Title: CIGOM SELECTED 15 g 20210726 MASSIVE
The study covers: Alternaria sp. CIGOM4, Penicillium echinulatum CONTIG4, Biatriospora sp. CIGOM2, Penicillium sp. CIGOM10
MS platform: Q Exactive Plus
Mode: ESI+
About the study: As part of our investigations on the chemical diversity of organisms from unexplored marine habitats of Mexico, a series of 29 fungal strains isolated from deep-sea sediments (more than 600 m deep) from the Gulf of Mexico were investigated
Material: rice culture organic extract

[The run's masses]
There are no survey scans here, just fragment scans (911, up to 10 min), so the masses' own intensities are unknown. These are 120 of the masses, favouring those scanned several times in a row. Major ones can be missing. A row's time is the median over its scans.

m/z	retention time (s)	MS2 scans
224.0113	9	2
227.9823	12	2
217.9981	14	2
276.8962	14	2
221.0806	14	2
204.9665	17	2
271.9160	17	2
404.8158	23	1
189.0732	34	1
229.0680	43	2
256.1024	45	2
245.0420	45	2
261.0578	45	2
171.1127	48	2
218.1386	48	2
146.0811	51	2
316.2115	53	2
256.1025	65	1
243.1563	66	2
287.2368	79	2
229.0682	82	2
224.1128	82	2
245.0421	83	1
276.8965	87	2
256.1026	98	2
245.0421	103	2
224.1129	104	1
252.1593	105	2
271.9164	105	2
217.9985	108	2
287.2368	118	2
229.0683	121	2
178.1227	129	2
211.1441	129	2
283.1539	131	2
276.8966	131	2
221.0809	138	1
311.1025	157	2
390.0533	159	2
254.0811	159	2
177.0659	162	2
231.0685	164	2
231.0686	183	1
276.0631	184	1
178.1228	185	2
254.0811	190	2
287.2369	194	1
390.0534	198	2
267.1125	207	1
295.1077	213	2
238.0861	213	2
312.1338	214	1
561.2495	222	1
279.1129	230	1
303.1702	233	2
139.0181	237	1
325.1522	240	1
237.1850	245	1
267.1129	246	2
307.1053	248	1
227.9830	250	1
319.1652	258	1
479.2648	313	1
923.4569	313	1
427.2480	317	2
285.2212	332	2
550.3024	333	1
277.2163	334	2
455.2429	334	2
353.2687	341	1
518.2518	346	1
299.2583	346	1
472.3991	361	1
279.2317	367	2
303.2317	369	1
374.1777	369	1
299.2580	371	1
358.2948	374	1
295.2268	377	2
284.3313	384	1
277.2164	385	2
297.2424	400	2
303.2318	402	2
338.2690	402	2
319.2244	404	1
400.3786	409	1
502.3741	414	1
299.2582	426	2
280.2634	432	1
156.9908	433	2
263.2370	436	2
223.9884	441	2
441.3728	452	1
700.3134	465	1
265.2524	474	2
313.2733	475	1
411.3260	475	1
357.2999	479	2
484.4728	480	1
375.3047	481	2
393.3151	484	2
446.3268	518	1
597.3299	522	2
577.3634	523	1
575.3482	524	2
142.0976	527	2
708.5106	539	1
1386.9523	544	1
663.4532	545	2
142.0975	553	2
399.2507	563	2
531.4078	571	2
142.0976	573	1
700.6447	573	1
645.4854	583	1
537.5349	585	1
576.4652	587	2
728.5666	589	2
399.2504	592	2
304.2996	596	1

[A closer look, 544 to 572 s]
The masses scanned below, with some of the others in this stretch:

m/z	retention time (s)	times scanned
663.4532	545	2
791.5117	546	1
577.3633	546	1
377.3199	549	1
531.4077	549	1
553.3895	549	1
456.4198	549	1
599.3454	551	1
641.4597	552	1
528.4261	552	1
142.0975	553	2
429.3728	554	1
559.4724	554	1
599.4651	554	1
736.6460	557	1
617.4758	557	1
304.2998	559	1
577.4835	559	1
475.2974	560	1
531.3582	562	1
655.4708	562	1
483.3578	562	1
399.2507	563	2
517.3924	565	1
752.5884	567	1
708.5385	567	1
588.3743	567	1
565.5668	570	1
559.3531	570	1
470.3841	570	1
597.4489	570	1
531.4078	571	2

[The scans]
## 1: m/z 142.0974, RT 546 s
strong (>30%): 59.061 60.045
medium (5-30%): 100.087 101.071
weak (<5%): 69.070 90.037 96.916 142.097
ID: Ion C6H12N3O+, likely [M+H]+ of C6H11N3O; structure open.
Annotated peaks: 59.061 C2H7N2+; 60.045 C2H6NO+; 69.070 C5H9+; 100.087 C4H10N3+; 101.071 C4H9N2O+; 142.097 C6H12N3O+ (precursor)

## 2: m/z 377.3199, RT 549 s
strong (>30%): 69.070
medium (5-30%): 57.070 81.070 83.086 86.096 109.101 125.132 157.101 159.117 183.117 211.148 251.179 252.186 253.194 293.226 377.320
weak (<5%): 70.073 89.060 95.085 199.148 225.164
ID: The ion is C28H41+. Likely class: Steroids and steroid derivatives.
Annotated peaks: 57.070 C4H9+; 69.070 C5H9+; 81.070 C6H9+; 83.086 C6H11+; 109.101 C8H13+; 125.132 C9H17+; 157.101 C12H13+; 159.117 C12H15+; 183.117 C14H15+; 211.148 C16H19+; 225.164 C17H21+; 251.179 C19H23+; 253.194 C19H25+; 293.226 C22H29+; 377.320 C28H41+ (precursor)

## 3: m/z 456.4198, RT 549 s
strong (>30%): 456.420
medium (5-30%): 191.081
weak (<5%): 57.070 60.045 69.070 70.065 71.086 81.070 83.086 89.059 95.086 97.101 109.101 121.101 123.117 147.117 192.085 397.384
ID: Low-mass fragments fit 123.117 C9H15+, 109.101 C8H13+, 97.101 C7H13+, 95.086 C7H11+, 83.086 C6H11+, 81.070 C6H9+, 71.086 C5H11+, 70.065 C4H8N+, 69.070 C5H9+, 60.045 C2H6NO+.

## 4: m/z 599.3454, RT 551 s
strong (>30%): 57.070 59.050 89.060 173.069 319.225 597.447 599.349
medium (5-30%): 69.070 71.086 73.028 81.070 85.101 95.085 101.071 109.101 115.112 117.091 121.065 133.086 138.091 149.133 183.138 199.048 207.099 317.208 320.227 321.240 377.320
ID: Low-mass fragments fit 149.133 C11H17+, 138.091 C8H12NO+, 133.086 C6H13O3+, 121.065 C8H9O+, 117.091 C6H13O2+, 115.112 C7H15O+, 109.101 C8H13+, 101.071 C4H9N2O+, 95.085 C7H11+, 89.060 C4H9O2+, 85.101 C6H13+, 81.070 C6H9+, 73.028 C3H5O2+, 71.086 C5H11+, 69.070 C5H9+, 59.050 C3H7O+, 57.070 C4H9+.

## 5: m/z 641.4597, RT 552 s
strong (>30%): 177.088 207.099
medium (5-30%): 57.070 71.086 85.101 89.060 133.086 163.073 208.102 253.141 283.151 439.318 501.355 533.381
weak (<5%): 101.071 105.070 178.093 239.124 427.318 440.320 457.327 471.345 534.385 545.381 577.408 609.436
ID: Low-mass fragments fit 133.086 C6H13O3+, 89.060 C4H9O2+, 85.101 C6H13+, 71.086 C5H11+, 57.070 C4H9+.

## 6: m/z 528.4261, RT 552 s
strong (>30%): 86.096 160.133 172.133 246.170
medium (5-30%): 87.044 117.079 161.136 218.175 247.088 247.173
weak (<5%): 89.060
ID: Tentative formulas, best first: C30H58NO6+, score 0.83. Under C30H58NO6+: fragment formulas: 246.170 C12H24NO4+, 218.175 C11H24NO3+, 172.133 C9H18NO2+, 160.133 C8H18NO2+, 87.044 C4H7O2+.

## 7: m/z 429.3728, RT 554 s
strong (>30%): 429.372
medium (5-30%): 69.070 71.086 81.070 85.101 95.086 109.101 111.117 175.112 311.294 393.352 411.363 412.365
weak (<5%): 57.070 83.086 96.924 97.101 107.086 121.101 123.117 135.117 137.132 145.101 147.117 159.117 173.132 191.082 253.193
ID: Ion C29H49O2+, likely [M+H]+ of C29H48O2; structure open.
Annotated peaks: 57.070 C4H9+; 69.070 C5H9+; 71.086 C5H11+; 81.070 C6H9+; 83.086 C6H11+; 85.101 C6H13+; 95.086 C7H11+; 97.101 C7H13+; 107.086 C8H11+; 109.101 C8H13+; 111.117 C8H15+; 121.101 C9H13+; 123.117 C9H15+; 135.117 C10H15+; 145.101 C11H13+; 147.117 C11H15+; 159.117 C12H15+; 173.132 C13H17+; 175.112 C12H15O+; 311.294 C20H39O2+; 393.352 C29H45+; 411.363 C29H47O+; 429.372 C29H49O2+ (precursor)
Candidates for C29H48O2 [M+H]+, with the chance of each: CCC(CCC(C)C1CCC2C3C(=O)C=C4CC(O)CCC4(C)C3CCC12C)C(C)C 23%; 6alpha-hydroxystigmast-4-en-3-one, CCC(CCC(C)C1CCC2C3CC(O)C4=CC(=O)CCC4(C)C3CCC12C)C(C)C 10%; CCC(CCC(C)C1CCC2C3C(C=O)=C4CC(O)CCC4(C)C3CCC12C)C(C)C 5%; something else 62%

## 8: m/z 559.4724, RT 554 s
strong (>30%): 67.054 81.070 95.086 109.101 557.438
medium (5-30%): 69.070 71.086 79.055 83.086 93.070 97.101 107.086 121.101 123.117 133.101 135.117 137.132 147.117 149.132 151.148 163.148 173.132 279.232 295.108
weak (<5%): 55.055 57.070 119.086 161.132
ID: Tentative composition C36H63O4+.
Annotated peaks: 55.055 C4H7+; 57.070 C4H9+; 67.054 C5H7+; 69.070 C5H9+; 71.086 C5H11+; 79.055 C6H7+; 81.070 C6H9+; 83.086 C6H11+; 93.070 C7H9+; 95.086 C7H11+; 97.101 C7H13+; 107.086 C8H11+; 109.101 C8H13+; 119.086 C9H11+; 121.101 C9H13+; 123.117 C9H15+; 133.101 C10H13+; 135.117 C10H15+; 137.132 C10H17+; 147.117 C11H15+; 149.132 C11H17+; 151.148 C11H19+; 161.132 C12H17+; 163.148 C12H19+; 173.132 C13H17+; 279.232 C18H31O2+

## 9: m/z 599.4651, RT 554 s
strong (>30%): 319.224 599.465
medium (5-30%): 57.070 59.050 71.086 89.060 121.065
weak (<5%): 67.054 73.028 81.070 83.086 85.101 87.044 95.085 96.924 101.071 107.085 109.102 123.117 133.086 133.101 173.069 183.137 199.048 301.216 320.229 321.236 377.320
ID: Low-mass fragments fit 133.101 C10H13+, 133.086 C6H13O3+, 123.117 C9H15+, 121.065 C8H9O+, 101.071 C4H9N2O+, 95.085 C7H11+, 89.060 C4H9O2+, 87.044 C4H7O2+, 85.101 C6H13+, 73.028 C3H5O2+, 71.086 C5H11+, 59.050 C3H7O+, 57.070 C4H9+.

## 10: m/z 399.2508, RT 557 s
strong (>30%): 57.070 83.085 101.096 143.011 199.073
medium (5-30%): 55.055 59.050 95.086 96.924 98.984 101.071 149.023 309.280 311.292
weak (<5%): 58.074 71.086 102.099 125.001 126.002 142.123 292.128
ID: C18H39O7P, seen as [M+H]+. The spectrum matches Tri(butoxyethyl)phosphate, CCCCOCCOP(=O)(OCCOCCCC)OCCOCCCC (MSI level 2). Regioisomers cannot be ruled out by MS2.
Annotated peaks: 55.055 C4H7+; 57.070 C4H9+ (piece *CCCC); 59.050 C3H7O+; 83.085 C6H11+; 98.984 H4O4P+; 101.096 C6H13O+ (piece *CCOCCCC); 125.001 C2H6O4P+; 143.011 C2H8O5P+; 199.073 C6H16O5P+

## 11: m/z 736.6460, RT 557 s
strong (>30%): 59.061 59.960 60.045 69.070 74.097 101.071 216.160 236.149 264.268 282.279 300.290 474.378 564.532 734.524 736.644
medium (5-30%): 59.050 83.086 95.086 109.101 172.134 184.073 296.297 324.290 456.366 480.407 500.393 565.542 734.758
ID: Tentative formulas, best first: C45H86NO6+, score 0.47. Low-mass fragments fit 172.134 C9H18NO2+, 109.101 C8H13+, 101.071 C4H9N2O+, 95.086 C7H11+, 83.086 C6H11+, 74.097 C4H12N+, 69.070 C5H9+, 60.045 C2H6NO+, 59.061 C2H7N2+, 59.050 C3H7O+.

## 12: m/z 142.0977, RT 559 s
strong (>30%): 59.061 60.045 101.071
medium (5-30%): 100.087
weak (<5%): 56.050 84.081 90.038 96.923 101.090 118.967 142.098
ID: The ion is C6H12N3O+.
Annotated peaks: 59.061 C2H7N2+; 60.045 C2H6NO+; 84.081 C5H10N+; 100.087 C4H10N3+; 101.071 C4H9N2O+; 142.098 C6H12N3O+ (precursor)

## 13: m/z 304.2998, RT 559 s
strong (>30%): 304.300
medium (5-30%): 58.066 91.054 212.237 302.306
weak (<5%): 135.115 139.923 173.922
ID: [M]+ of C21H38N: Benzododecinium, CCCCCCCCCCCC[N+](C)(C)Cc1ccccc1, or an isomer much like it.
Annotated peaks: 58.066 C3H8N+; 91.054 C7H7+; 212.237 C14H30N+; 304.300 C21H38N+ (precursor)
Candidates for C21H38N [M]+, with the chance of each: Benzododecinium, CCCCCCCCCCCC[N+](C)(C)Cc1ccccc1 47%; something else 53%

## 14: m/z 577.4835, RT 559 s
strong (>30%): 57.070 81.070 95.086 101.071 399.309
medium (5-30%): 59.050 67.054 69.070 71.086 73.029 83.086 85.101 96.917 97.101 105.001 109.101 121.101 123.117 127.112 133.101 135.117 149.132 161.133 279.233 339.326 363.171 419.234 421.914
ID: Low-mass fragments fit 161.133 C12H17+, 149.132 C11H17+, 135.117 C10H15+, 133.101 C10H13+, 127.112 C8H15O+, 123.117 C9H15+, 121.101 C9H13+, 109.101 C8H13+, 101.071 C4H9N2O+, 97.101 C7H13+, 95.086 C7H11+, 85.101 C6H13+, 83.086 C6H11+, 81.070 C6H9+, 73.029 C3H5O2+, 71.086 C5H11+, 69.070 C5H9+, 67.054 C5H7+, 59.050 C3H7O+, 57.070 C4H9+.

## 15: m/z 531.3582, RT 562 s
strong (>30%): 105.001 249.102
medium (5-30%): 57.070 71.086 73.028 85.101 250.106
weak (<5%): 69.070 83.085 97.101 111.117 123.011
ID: Low-mass fragments fit 85.101 C6H13+, 73.028 C3H5O2+, 71.086 C5H11+, 57.070 C4H9+.

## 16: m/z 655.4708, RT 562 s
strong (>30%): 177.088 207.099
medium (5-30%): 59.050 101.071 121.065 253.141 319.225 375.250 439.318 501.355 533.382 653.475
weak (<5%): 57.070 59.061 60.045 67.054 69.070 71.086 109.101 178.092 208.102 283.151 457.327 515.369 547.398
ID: Low-mass fragments fit 121.065 C8H9O+, 101.071 C4H9N2O+, 59.050 C3H7O+.

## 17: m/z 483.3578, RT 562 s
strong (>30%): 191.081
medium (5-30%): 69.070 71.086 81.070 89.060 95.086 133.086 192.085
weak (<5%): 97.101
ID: Low-mass fragments fit 133.086 C6H13O3+, 95.086 C7H11+, 89.060 C4H9O2+, 81.070 C6H9+, 71.086 C5H11+, 69.070 C5H9+.

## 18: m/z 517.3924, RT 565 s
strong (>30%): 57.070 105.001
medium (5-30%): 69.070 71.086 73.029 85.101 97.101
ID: The ion is C29H57O5S+.
Annotated peaks: 57.070 C4H9+; 69.070 C5H9+; 71.086 C5H11+; 73.029 C3H5O2+; 85.101 C6H13+; 97.101 C7H13+; 105.001 C3H5O2S+

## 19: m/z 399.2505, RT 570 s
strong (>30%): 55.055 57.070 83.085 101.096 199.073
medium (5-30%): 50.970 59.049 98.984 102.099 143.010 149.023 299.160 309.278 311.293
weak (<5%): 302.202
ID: Putatively Tri(butoxyethyl)phosphate (C18H39O7P, [M+H]+): CCCCOCCOP(=O)(OCCOCCCC)OCCOCCCC.
Annotated peaks: 55.055 C4H7+; 57.070 C4H9+; 59.049 C3H7O+; 83.085 C6H11+; 98.984 H4O4P+; 101.096 C6H13O+; 143.010 C2H8O5P+; 199.073 C6H16O5P+

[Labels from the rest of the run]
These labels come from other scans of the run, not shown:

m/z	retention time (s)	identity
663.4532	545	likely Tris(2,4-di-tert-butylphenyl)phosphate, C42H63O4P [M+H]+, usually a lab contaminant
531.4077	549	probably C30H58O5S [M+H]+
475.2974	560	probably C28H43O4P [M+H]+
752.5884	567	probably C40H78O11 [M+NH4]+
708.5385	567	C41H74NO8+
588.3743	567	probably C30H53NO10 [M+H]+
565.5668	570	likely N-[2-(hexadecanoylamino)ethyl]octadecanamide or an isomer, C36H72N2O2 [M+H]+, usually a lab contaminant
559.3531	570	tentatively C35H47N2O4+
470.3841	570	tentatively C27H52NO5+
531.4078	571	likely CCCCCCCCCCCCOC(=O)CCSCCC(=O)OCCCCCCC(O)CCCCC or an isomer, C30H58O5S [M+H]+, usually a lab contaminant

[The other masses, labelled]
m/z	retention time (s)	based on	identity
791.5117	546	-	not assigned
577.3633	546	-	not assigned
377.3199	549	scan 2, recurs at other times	C28H41+ (perhaps background, or a peak's tail)
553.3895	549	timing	probably [M+Na]+ of the molecule that gives 531.4077 (C30H58O5S)
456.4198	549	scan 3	not assigned
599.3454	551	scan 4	not assigned
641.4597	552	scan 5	not assigned
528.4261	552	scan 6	not assigned
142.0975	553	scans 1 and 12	probably C6H11N3O [M+H]+
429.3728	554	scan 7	probably C29H48O2 [M+H]+
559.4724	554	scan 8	tentatively C36H63O4+
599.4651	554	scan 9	not assigned
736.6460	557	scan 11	not assigned
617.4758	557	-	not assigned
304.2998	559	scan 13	Benzododecinium or an isomer, C21H38N [M]+, usually a lab contaminant
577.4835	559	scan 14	not assigned
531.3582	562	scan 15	not assigned
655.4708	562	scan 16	not assigned
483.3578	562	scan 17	not assigned
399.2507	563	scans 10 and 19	putatively Tri(butoxyethyl)phosphate, C18H39O7P [M+H]+, usually a lab contaminant
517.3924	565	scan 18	C29H57O5S+
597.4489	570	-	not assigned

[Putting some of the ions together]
- At 549 s, 2 masses probably come from one molecule, C30H58O5S: 531.4077 [M+H]+ and 553.3895 [M+Na]+.